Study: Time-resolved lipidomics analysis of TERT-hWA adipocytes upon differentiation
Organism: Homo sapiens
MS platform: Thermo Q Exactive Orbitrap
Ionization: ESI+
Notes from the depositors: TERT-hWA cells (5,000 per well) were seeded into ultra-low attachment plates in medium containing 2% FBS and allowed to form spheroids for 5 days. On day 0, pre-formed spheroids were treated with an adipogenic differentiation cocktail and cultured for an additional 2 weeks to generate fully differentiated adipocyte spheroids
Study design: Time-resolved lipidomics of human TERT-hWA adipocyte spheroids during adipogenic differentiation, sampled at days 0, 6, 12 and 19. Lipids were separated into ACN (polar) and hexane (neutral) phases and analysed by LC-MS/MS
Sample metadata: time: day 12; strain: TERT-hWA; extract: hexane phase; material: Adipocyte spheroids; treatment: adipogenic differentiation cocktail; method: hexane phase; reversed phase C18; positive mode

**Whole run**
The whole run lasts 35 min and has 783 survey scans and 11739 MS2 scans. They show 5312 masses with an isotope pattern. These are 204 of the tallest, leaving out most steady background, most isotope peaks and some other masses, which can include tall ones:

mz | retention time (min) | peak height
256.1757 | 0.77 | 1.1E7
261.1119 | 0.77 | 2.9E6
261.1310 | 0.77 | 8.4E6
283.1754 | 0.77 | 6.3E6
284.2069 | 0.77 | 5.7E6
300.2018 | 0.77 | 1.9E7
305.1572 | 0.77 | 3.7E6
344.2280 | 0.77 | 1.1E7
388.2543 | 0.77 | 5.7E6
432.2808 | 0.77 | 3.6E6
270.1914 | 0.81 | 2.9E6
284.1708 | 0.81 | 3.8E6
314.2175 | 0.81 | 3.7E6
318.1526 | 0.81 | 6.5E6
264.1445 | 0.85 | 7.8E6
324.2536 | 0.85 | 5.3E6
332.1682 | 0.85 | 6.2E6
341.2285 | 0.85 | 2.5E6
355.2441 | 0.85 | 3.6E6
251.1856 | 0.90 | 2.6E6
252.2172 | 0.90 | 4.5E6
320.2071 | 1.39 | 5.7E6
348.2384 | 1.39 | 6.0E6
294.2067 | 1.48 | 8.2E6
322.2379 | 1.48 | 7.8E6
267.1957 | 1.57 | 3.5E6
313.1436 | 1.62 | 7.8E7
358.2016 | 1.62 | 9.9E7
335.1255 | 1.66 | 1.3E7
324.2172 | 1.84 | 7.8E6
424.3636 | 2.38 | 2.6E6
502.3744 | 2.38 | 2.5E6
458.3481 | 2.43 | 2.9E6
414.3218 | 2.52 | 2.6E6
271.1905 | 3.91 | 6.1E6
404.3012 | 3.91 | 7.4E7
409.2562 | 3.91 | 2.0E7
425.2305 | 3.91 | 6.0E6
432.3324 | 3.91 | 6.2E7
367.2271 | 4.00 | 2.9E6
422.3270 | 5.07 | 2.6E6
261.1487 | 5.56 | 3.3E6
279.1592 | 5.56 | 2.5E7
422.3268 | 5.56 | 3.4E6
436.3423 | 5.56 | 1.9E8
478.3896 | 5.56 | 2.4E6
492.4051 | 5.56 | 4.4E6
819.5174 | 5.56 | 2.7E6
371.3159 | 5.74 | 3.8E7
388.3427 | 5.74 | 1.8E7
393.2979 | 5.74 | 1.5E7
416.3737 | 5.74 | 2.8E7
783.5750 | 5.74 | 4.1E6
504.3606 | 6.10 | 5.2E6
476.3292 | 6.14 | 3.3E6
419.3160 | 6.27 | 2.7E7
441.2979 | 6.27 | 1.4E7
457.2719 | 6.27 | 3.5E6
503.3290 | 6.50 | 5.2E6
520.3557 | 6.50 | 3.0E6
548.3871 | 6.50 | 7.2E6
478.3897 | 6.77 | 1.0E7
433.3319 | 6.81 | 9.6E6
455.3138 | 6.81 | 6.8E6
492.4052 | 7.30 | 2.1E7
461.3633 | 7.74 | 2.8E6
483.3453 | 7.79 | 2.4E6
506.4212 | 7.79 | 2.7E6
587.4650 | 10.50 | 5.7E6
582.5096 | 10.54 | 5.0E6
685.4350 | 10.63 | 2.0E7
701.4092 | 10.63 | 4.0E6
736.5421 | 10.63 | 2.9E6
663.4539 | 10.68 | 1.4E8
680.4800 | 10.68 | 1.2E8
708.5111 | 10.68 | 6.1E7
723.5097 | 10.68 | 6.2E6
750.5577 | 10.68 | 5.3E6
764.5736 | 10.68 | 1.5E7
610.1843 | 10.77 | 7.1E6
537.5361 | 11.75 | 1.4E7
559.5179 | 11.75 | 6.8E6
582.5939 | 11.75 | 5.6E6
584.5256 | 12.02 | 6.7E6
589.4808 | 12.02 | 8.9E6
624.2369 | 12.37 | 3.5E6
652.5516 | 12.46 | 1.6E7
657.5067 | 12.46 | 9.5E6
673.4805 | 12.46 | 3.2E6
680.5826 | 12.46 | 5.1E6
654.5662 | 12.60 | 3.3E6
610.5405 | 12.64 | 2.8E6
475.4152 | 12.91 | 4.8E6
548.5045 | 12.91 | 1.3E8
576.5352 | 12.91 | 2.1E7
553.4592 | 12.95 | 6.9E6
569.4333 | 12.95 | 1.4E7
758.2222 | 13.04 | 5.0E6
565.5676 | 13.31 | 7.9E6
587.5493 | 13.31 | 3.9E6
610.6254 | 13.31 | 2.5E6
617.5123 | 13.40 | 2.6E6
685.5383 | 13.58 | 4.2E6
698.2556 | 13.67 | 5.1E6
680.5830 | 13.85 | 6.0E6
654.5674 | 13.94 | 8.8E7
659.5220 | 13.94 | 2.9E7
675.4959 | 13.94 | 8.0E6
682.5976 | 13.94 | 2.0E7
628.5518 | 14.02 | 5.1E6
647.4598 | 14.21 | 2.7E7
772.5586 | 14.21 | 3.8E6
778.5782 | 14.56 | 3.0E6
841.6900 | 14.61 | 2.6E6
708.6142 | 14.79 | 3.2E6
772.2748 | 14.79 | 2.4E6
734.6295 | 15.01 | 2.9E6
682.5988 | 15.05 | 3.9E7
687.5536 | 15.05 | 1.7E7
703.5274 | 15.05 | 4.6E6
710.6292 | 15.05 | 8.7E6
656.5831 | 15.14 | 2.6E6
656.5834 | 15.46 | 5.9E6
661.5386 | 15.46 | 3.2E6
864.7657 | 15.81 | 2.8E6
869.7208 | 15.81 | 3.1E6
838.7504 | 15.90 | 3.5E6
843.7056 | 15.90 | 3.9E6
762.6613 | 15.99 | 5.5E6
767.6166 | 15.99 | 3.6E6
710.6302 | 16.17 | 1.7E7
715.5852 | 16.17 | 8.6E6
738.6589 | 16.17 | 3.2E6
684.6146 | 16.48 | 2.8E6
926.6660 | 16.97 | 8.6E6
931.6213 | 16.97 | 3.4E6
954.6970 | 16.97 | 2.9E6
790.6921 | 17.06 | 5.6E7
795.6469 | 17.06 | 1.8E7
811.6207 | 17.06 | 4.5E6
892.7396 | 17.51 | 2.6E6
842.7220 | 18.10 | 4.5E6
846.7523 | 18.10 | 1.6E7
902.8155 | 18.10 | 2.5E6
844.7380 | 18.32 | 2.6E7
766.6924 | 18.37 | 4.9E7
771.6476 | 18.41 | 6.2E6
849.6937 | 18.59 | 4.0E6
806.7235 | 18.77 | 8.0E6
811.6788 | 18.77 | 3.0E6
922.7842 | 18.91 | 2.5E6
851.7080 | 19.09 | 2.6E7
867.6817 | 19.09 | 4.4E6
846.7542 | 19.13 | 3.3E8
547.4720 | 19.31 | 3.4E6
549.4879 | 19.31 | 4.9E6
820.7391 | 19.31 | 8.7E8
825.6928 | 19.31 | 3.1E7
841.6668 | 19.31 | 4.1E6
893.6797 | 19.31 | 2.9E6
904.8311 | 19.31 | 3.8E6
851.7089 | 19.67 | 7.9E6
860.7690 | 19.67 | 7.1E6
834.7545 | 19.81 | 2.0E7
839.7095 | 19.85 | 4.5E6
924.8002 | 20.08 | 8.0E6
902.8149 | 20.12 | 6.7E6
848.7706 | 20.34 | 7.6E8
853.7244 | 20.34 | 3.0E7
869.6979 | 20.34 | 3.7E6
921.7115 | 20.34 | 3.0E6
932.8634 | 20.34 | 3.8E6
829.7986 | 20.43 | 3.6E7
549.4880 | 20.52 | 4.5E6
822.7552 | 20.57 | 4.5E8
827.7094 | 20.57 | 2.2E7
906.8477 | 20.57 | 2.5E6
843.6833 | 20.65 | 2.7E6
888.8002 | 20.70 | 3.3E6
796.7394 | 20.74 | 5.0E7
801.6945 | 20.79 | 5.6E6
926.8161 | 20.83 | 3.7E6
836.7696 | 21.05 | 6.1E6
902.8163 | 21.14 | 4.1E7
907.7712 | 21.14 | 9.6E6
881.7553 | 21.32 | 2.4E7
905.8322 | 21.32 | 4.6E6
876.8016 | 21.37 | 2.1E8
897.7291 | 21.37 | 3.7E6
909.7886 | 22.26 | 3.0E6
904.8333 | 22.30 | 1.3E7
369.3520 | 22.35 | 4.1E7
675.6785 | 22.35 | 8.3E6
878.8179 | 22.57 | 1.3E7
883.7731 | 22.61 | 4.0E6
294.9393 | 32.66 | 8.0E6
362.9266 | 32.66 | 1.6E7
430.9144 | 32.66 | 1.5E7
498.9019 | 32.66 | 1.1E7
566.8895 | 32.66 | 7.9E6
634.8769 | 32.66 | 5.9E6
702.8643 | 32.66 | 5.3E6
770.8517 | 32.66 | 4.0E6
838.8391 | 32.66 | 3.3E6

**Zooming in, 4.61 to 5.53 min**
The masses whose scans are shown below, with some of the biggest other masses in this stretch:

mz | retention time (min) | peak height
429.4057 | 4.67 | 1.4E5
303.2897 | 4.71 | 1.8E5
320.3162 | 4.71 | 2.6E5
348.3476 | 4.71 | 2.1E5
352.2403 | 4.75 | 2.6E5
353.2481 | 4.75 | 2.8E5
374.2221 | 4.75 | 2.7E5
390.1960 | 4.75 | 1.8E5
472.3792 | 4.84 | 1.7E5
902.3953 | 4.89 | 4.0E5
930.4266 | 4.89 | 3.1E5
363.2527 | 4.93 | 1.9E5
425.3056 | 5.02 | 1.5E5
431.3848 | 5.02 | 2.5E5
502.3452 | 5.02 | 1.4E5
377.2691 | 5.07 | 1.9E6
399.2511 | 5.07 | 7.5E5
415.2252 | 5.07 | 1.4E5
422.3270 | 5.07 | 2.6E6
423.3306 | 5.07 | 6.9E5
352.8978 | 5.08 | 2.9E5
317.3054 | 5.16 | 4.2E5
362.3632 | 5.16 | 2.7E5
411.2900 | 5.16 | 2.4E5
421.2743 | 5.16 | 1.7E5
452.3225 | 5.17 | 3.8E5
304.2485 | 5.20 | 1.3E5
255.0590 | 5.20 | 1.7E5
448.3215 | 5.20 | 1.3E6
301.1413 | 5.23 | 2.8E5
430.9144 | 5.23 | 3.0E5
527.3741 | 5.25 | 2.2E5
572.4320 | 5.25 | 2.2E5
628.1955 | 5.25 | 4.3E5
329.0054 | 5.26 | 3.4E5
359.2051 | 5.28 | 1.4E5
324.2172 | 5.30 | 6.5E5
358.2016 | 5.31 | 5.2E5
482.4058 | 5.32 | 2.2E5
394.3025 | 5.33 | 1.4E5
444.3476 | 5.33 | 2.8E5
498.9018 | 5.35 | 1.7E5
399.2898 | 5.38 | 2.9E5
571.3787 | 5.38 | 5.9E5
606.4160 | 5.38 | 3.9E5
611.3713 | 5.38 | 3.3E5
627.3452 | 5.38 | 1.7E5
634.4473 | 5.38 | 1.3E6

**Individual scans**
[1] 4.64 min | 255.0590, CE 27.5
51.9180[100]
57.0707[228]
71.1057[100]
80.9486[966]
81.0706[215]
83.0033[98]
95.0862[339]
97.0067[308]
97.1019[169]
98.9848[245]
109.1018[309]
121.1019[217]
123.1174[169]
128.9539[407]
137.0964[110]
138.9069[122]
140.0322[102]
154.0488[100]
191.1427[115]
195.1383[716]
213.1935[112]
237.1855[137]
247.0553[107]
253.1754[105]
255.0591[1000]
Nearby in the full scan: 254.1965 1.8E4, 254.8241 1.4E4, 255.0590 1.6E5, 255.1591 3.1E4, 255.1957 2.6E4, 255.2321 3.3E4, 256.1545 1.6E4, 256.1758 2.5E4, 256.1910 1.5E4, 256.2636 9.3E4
Formula: undetermined. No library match.

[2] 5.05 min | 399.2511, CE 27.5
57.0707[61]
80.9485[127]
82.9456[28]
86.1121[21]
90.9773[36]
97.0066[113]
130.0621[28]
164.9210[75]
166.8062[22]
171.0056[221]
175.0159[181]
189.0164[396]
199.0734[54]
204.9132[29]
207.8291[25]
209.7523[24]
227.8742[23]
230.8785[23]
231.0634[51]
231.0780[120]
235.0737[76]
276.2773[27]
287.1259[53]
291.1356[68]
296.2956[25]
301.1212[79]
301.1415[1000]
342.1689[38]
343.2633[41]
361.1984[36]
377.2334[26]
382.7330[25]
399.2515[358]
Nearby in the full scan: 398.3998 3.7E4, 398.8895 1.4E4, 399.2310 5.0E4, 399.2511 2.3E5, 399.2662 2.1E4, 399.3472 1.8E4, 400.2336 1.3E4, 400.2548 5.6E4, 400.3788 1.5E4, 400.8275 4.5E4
C23H36NaO4+; most likely C23H36O4 as [M+Na]+. No structure assigned. Likely class: Benzene and substituted derivatives.
Peak assignments: 57.0707 C4H9+; 189.0164 C8H6NaO4+; 199.0734 C11H12NaO2+; 231.0634 C11H12NaO4+; 287.1259 C15H20NaO4+; 301.1415 C16H22NaO4+ (loss of C7H14); 399.2515 C23H36NaO4+ (precursor)
Possible structures for C23H36O4 [M+Na]+ (probability): CCCCCCCCOC(=O)c1ccccc1C(=O)OC(C(C)C)C(C)C 6%; CCCCCCCCOC(=O)c1ccccc1C(=O)OC(C)CCC(C)C 5%; 2-O-heptan-4-yl 1-O-octyl benzene-1,2-dicarboxylate, CCCCCCCCOC(=O)c1ccccc1C(=O)OC(CCC)CCC 4%; something else 85%

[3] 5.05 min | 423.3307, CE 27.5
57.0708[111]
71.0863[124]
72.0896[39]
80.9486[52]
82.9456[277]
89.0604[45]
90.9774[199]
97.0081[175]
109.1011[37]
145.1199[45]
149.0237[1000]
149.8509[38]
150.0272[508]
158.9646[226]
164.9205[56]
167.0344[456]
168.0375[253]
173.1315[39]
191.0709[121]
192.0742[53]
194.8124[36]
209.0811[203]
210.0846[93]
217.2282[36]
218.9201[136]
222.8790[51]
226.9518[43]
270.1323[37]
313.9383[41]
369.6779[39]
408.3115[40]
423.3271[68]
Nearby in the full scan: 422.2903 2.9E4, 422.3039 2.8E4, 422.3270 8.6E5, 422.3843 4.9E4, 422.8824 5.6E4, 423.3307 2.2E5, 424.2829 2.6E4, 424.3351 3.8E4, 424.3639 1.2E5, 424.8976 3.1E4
C25H44NO4+; most likely C25H40O4 as [M+NH4]+. No structure assigned. The selected precursor is its M+1 isotope peak.

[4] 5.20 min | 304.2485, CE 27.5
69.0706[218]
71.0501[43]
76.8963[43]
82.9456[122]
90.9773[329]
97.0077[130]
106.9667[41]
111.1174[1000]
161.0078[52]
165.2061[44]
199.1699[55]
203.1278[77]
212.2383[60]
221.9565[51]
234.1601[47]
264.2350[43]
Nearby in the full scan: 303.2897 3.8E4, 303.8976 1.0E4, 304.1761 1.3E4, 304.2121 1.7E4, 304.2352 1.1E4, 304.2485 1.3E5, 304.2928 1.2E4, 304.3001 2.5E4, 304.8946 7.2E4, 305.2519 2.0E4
Likely 2,2,4-Trimethyl-1,3-pentadienol diisobutyrate, CC(C)C(=O)OCC(C)(C)C(OC(=O)C(C)C)C(C)C (C16H30O4, [M+NH4]+). A better scan would help confirm this.
Peak assignments: 69.0706 C5H9+; 71.0501 C4H7O+; 111.1174 C8H15+; 199.1699 C12H23O2+; 203.1278 C10H19O4+; 212.2383 C14H30N+ (loss of C2H4O4)
Possible structures for C16H30O4 [M+NH4]+ (probability): 2,2,4-Trimethyl-1,3-pentadienol diisobutyrate, CC(C)C(=O)OCC(C)(C)C(OC(=O)C(C)C)C(C)C 83%; something else 17%

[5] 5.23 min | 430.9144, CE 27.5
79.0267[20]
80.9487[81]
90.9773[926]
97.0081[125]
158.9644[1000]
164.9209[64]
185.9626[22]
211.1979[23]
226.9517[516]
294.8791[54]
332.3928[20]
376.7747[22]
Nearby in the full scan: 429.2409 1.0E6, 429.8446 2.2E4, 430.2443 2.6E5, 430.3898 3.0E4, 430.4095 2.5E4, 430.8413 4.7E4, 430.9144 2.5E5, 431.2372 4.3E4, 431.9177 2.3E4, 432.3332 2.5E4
Likely salt cluster ion.

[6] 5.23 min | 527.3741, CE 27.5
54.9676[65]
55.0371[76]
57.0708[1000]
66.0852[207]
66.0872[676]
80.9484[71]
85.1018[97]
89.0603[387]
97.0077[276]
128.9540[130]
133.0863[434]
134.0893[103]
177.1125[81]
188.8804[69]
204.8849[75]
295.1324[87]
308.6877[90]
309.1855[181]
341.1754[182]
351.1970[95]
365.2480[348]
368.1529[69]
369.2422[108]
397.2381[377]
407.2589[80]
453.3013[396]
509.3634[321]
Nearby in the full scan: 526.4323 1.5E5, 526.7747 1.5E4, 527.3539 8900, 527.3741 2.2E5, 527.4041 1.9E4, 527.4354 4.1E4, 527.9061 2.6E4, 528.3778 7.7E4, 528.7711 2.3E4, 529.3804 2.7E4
C33H51O5+; most likely C33H50O5 as [M+H]+. No structure assigned.
Peak assignments: 57.0708 C4H9+; 85.1018 C6H13+; 309.1855 C21H25O2+; 341.1754 C21H25O4+; 365.2480 C25H33O2+; 397.2381 C25H33O4+; 453.3013 C29H41O4+ (loss of C4H10O); 509.3634 C33H49O4+ (loss of H2O)

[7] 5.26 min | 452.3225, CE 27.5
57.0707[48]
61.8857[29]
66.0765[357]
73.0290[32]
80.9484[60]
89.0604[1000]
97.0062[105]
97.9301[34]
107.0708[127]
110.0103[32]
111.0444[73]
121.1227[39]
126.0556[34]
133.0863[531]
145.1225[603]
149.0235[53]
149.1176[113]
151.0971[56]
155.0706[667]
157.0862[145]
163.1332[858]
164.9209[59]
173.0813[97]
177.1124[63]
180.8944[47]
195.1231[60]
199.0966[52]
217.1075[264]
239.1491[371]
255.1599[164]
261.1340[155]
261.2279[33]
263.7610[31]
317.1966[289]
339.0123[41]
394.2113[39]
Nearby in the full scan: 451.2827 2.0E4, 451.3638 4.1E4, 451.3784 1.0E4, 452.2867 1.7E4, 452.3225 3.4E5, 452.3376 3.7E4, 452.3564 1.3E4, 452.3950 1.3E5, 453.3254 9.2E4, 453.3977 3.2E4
Likely Bis[2-(2-butoxyethoxy)ethyl] hexandioate, CCCCOCCOCCOC(=O)CCCCC(=O)OCCOCCOCCCC (C22H42O8, [M+NH4]+).
Peak assignments: 57.0707 C4H9+; 89.0604 C4H9O2+; 107.0708 C4H11O3+; 111.0444 C6H7O2+; 133.0863 C6H13O3+; 145.1225 C8H17O2+; 149.0235 C8H5O3+; 149.1176 C7H17O3+; 151.0971 C6H15O4+; 155.0706 C8H11O3+; 157.0862 C8H13O3+; 163.1332 C8H19O3+; 173.0813 C8H13O4+; 177.1124 C8H17O4+; 195.1231 C8H19O5+; 199.0966 C10H15O4+; 217.1075 C10H17O5+; 239.1491 C10H23O6+
Possible structures for C22H42O8 [M+NH4]+ (probability): Bis[2-(2-butoxyethoxy)ethyl] hexandioate, CCCCOCCOCCOC(=O)CCCCC(=O)OCCOCCOCCCC 71%; something else 29%

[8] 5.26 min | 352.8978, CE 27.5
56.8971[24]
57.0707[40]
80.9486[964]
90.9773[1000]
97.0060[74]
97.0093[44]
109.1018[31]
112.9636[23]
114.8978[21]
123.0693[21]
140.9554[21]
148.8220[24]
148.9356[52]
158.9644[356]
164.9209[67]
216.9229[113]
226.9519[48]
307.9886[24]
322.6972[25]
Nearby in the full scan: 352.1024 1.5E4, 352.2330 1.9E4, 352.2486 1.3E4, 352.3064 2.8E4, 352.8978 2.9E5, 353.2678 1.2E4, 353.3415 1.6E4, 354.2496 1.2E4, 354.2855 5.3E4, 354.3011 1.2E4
Likely inorganic or metal-containing ion.

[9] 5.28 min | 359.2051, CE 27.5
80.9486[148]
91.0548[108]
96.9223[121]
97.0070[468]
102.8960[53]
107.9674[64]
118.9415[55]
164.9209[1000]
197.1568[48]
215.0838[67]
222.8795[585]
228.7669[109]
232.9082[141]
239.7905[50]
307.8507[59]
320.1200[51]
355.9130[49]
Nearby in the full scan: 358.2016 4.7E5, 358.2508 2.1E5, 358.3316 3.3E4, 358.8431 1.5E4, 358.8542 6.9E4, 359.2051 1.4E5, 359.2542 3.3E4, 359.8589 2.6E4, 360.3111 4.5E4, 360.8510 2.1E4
Ion formula probably C21H28NO4+. The selected precursor is its M+1 isotope peak. The spectrum may be mixed.

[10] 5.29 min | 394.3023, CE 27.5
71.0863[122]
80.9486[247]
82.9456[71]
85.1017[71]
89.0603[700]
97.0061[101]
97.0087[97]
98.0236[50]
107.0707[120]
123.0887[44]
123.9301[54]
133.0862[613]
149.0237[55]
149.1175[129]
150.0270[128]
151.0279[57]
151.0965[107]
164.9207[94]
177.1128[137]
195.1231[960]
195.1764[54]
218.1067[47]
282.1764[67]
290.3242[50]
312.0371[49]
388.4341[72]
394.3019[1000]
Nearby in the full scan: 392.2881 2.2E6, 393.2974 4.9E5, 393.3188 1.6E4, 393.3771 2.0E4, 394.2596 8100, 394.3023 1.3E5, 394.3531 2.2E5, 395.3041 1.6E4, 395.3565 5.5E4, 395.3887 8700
Fragments with one fitting formula: 149.1175 C7H17O3+, 107.0707 C4H11O3+, 98.0236 C4H4NO2+, 89.0603 C4H9O2+, 85.1017 C6H13+, 71.0863 C5H11+. Often a marker: 89.0603 (polyethylene glycol unit); isomers are possible. Formula: undetermined. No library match. The spectrum may be mixed.

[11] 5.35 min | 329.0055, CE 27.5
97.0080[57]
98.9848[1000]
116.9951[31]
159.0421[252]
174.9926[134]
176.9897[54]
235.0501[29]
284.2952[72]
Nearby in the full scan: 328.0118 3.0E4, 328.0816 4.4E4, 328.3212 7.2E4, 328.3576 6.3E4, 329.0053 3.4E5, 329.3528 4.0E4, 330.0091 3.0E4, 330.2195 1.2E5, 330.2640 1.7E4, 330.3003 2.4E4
Ion formula probably C9H19Cl3O4P+. The selected precursor is its M+2 isotope peak.

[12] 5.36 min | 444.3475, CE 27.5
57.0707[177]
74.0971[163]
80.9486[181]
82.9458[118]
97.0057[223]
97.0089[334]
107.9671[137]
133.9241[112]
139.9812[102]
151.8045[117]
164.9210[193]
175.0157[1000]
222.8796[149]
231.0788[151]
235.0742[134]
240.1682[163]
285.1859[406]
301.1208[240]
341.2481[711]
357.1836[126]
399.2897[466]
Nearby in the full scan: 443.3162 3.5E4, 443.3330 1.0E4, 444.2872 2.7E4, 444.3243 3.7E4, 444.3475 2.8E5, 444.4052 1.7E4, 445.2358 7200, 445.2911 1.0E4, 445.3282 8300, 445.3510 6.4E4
Neutral losses: C2H7N to 399.2897. Fragments with one fitting formula: 74.0971 C4H12N+, 57.0707 C4H9+. Formula: undetermined. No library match.

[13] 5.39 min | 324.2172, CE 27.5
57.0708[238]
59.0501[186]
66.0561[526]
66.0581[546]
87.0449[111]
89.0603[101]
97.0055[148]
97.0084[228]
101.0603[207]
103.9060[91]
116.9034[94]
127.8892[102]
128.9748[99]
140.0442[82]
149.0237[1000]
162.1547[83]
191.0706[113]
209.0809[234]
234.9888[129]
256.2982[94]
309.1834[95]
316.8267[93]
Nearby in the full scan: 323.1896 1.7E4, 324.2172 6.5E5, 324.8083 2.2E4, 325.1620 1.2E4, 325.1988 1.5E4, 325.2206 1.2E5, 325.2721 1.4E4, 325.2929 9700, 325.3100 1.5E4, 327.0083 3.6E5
Ion formula probably C18H30NO4+. Likely class: Benzene and substituted derivatives.
Peak assignments: 57.0708 C4H9+; 59.0501 C3H7O+; 87.0449 C4H7O2+; 101.0603 C5H9O2+; 149.0237 C8H5O3+; 209.0809 C11H13O4+
Possible structures for C18H26O4 [M+NH4]+ (probability): 4-O-heptyl 1-O-propyl benzene-1,4-dicarboxylate, CCCCCCCOC(=O)c1ccc(C(=O)OCCC)cc1 7%; CCCOC(=O)c1ccccc1C(=O)OC(C(C)C)C(C)C 4%; something else 89%

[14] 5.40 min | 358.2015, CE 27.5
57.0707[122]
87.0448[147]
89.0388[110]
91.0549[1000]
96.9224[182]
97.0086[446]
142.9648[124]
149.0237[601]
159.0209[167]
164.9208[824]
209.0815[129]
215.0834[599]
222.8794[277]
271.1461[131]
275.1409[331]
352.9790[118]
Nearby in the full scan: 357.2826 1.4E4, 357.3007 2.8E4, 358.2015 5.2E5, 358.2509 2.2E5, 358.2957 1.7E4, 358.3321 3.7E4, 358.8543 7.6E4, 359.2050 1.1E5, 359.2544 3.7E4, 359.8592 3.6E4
Ion formula probably C21H28NO4+. A better scan would help confirm this. Much of the strong signal is not assigned to this ion.

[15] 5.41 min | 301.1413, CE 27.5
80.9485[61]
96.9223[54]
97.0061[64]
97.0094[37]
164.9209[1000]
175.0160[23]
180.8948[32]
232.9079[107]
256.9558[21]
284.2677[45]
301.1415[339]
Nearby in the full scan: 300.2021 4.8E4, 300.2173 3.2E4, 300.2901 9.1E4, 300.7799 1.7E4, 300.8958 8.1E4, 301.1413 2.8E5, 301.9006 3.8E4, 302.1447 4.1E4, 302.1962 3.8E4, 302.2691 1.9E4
The ion is C16H22NaO4+. Another ion of the same compound would help confirm this. Much of the strong signal is not assigned to this ion.

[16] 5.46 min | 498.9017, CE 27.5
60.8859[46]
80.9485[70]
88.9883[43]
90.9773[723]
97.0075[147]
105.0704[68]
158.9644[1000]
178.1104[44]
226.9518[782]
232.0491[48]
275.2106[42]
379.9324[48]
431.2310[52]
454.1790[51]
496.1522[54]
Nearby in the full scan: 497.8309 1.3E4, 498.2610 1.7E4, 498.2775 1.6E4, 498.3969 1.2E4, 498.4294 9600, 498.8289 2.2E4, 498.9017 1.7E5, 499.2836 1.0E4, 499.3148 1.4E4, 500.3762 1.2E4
Likely salt cluster ion.

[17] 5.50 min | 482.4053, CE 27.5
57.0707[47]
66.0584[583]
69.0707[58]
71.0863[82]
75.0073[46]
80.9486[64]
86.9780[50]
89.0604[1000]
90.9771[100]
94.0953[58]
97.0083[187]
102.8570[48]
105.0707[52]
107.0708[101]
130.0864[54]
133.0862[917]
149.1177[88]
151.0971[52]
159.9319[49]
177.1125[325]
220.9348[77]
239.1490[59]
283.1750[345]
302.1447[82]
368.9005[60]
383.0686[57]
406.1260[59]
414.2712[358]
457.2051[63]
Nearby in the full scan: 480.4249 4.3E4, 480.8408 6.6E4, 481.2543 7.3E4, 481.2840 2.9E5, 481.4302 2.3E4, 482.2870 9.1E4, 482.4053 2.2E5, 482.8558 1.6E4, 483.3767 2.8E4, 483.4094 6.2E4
C25H56NO7+; most likely C25H52O7 as [M+NH4]+. No structure assigned. A better scan would help confirm this.
Peak assignments: 57.0707 C4H9+; 69.0707 C5H9+; 71.0863 C5H11+; 75.0073 C2H3O3+; 105.0707 C8H9+; 107.0708 C4H11O3+; 149.1177 C7H17O3+; 151.0971 C6H15O4+; 239.1490 C10H23O6+
Possible structures for C25H52O7 [M+NH4]+ (probability): CCCCCCCCCCCCCOCCOCCOCCOCCOCCOCCO 21%; CCCCCCCCCCCC(C)OCCOCCOCCOCCOCCOCCO (in silico) 5%; something else 74%

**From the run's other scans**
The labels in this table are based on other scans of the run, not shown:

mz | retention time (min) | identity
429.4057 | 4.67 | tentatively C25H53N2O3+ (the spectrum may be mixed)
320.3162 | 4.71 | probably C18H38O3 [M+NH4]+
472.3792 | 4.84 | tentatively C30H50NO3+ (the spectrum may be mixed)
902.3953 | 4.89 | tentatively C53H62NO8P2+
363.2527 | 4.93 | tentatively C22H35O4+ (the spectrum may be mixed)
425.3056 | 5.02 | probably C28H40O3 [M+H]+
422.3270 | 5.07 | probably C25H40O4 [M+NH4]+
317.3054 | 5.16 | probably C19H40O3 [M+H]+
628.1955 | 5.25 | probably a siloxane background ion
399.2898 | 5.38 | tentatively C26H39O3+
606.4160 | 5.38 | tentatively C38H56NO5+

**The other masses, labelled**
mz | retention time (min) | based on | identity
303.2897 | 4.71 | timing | probably [M+H]+ of the molecule that gives 320.3162 (C18H38O3)
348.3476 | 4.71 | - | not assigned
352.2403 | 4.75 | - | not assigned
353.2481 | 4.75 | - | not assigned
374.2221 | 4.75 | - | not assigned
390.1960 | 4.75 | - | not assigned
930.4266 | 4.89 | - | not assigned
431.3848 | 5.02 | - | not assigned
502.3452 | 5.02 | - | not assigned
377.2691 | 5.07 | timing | probably [M+H]+ of the molecule that gives 399.2511 (C23H36O4)
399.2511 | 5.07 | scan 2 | probably C23H36O4 [M+Na]+
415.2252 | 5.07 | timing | probably [M+K]+ of the molecule that gives 399.2511 (C23H36O4)
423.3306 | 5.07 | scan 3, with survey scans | probably an isotope peak of 422.3270
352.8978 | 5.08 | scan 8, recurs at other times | probably an inorganic or metal-containing ion (perhaps background, or a peak's tail)
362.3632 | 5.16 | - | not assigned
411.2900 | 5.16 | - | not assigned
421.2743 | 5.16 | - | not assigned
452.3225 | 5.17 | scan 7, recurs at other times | likely Bis[2-(2-butoxyethoxy)ethyl] hexandioate, C22H42O8 [M+NH4]+, usually a lab contaminant (perhaps background, or a peak's tail)
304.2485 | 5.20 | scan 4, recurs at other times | likely 2,2,4-Trimethyl-1,3-pentadienol diisobutyrate, C16H30O4 [M+NH4]+, usually a lab contaminant (perhaps background, or a peak's tail)
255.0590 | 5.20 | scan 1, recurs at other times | not assigned (perhaps background, or a peak's tail)
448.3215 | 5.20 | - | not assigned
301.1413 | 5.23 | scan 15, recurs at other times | probably C16H22NaO4+ (the spectrum may be mixed) (perhaps background, or a peak's tail)
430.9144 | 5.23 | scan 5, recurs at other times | probably a salt cluster ion (perhaps background, or a peak's tail)
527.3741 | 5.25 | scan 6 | probably C33H50O5 [M+H]+
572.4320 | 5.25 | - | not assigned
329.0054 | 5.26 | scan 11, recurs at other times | perhaps an isotope peak of C9H19Cl3O4P+ (perhaps background, or a peak's tail)
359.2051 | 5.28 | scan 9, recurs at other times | perhaps an isotope peak of C21H28NO4+ (perhaps background, or a peak's tail)
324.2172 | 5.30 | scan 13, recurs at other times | tentatively C18H30NO4+ (perhaps background, or a peak's tail)
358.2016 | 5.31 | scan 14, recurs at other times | tentatively C21H28NO4+ (the spectrum may be mixed) (perhaps background, or a peak's tail)
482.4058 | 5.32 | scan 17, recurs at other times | probably C25H52O7 [M+NH4]+ (perhaps background, or a peak's tail)
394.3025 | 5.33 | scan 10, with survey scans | probably an isotope peak of 393.2980
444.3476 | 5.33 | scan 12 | not assigned
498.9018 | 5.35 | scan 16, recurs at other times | probably a salt cluster ion (perhaps background, or a peak's tail)
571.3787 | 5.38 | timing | probably [M+H-H2O]+ of the molecule that gives 606.4160 (tentatively C38H52O5)
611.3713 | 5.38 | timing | probably [M+Na]+ of the molecule that gives 606.4160 (tentatively C38H52O5)
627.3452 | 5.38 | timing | probably [M+K]+ of the molecule that gives 606.4160 (tentatively C38H52O5)
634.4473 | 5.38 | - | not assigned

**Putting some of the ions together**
- At 4.71 min, 2 masses probably come from one molecule, C18H38O3: 320.3162 [M+NH4]+ and 303.2897 [M+H]+.
- At 5.07 min, 3 masses probably come from one molecule, C23H36O4: 399.2511 [M+Na]+, 377.2691 [M+H]+ and 415.2252 [M+K]+.
- At 5.38 min, 4 masses probably come from one molecule, C38H52O5: 606.4160 [M+NH4]+, 611.3713 [M+Na]+, 627.3452 [M+K]+ and 571.3787 [M+H-H2O]+.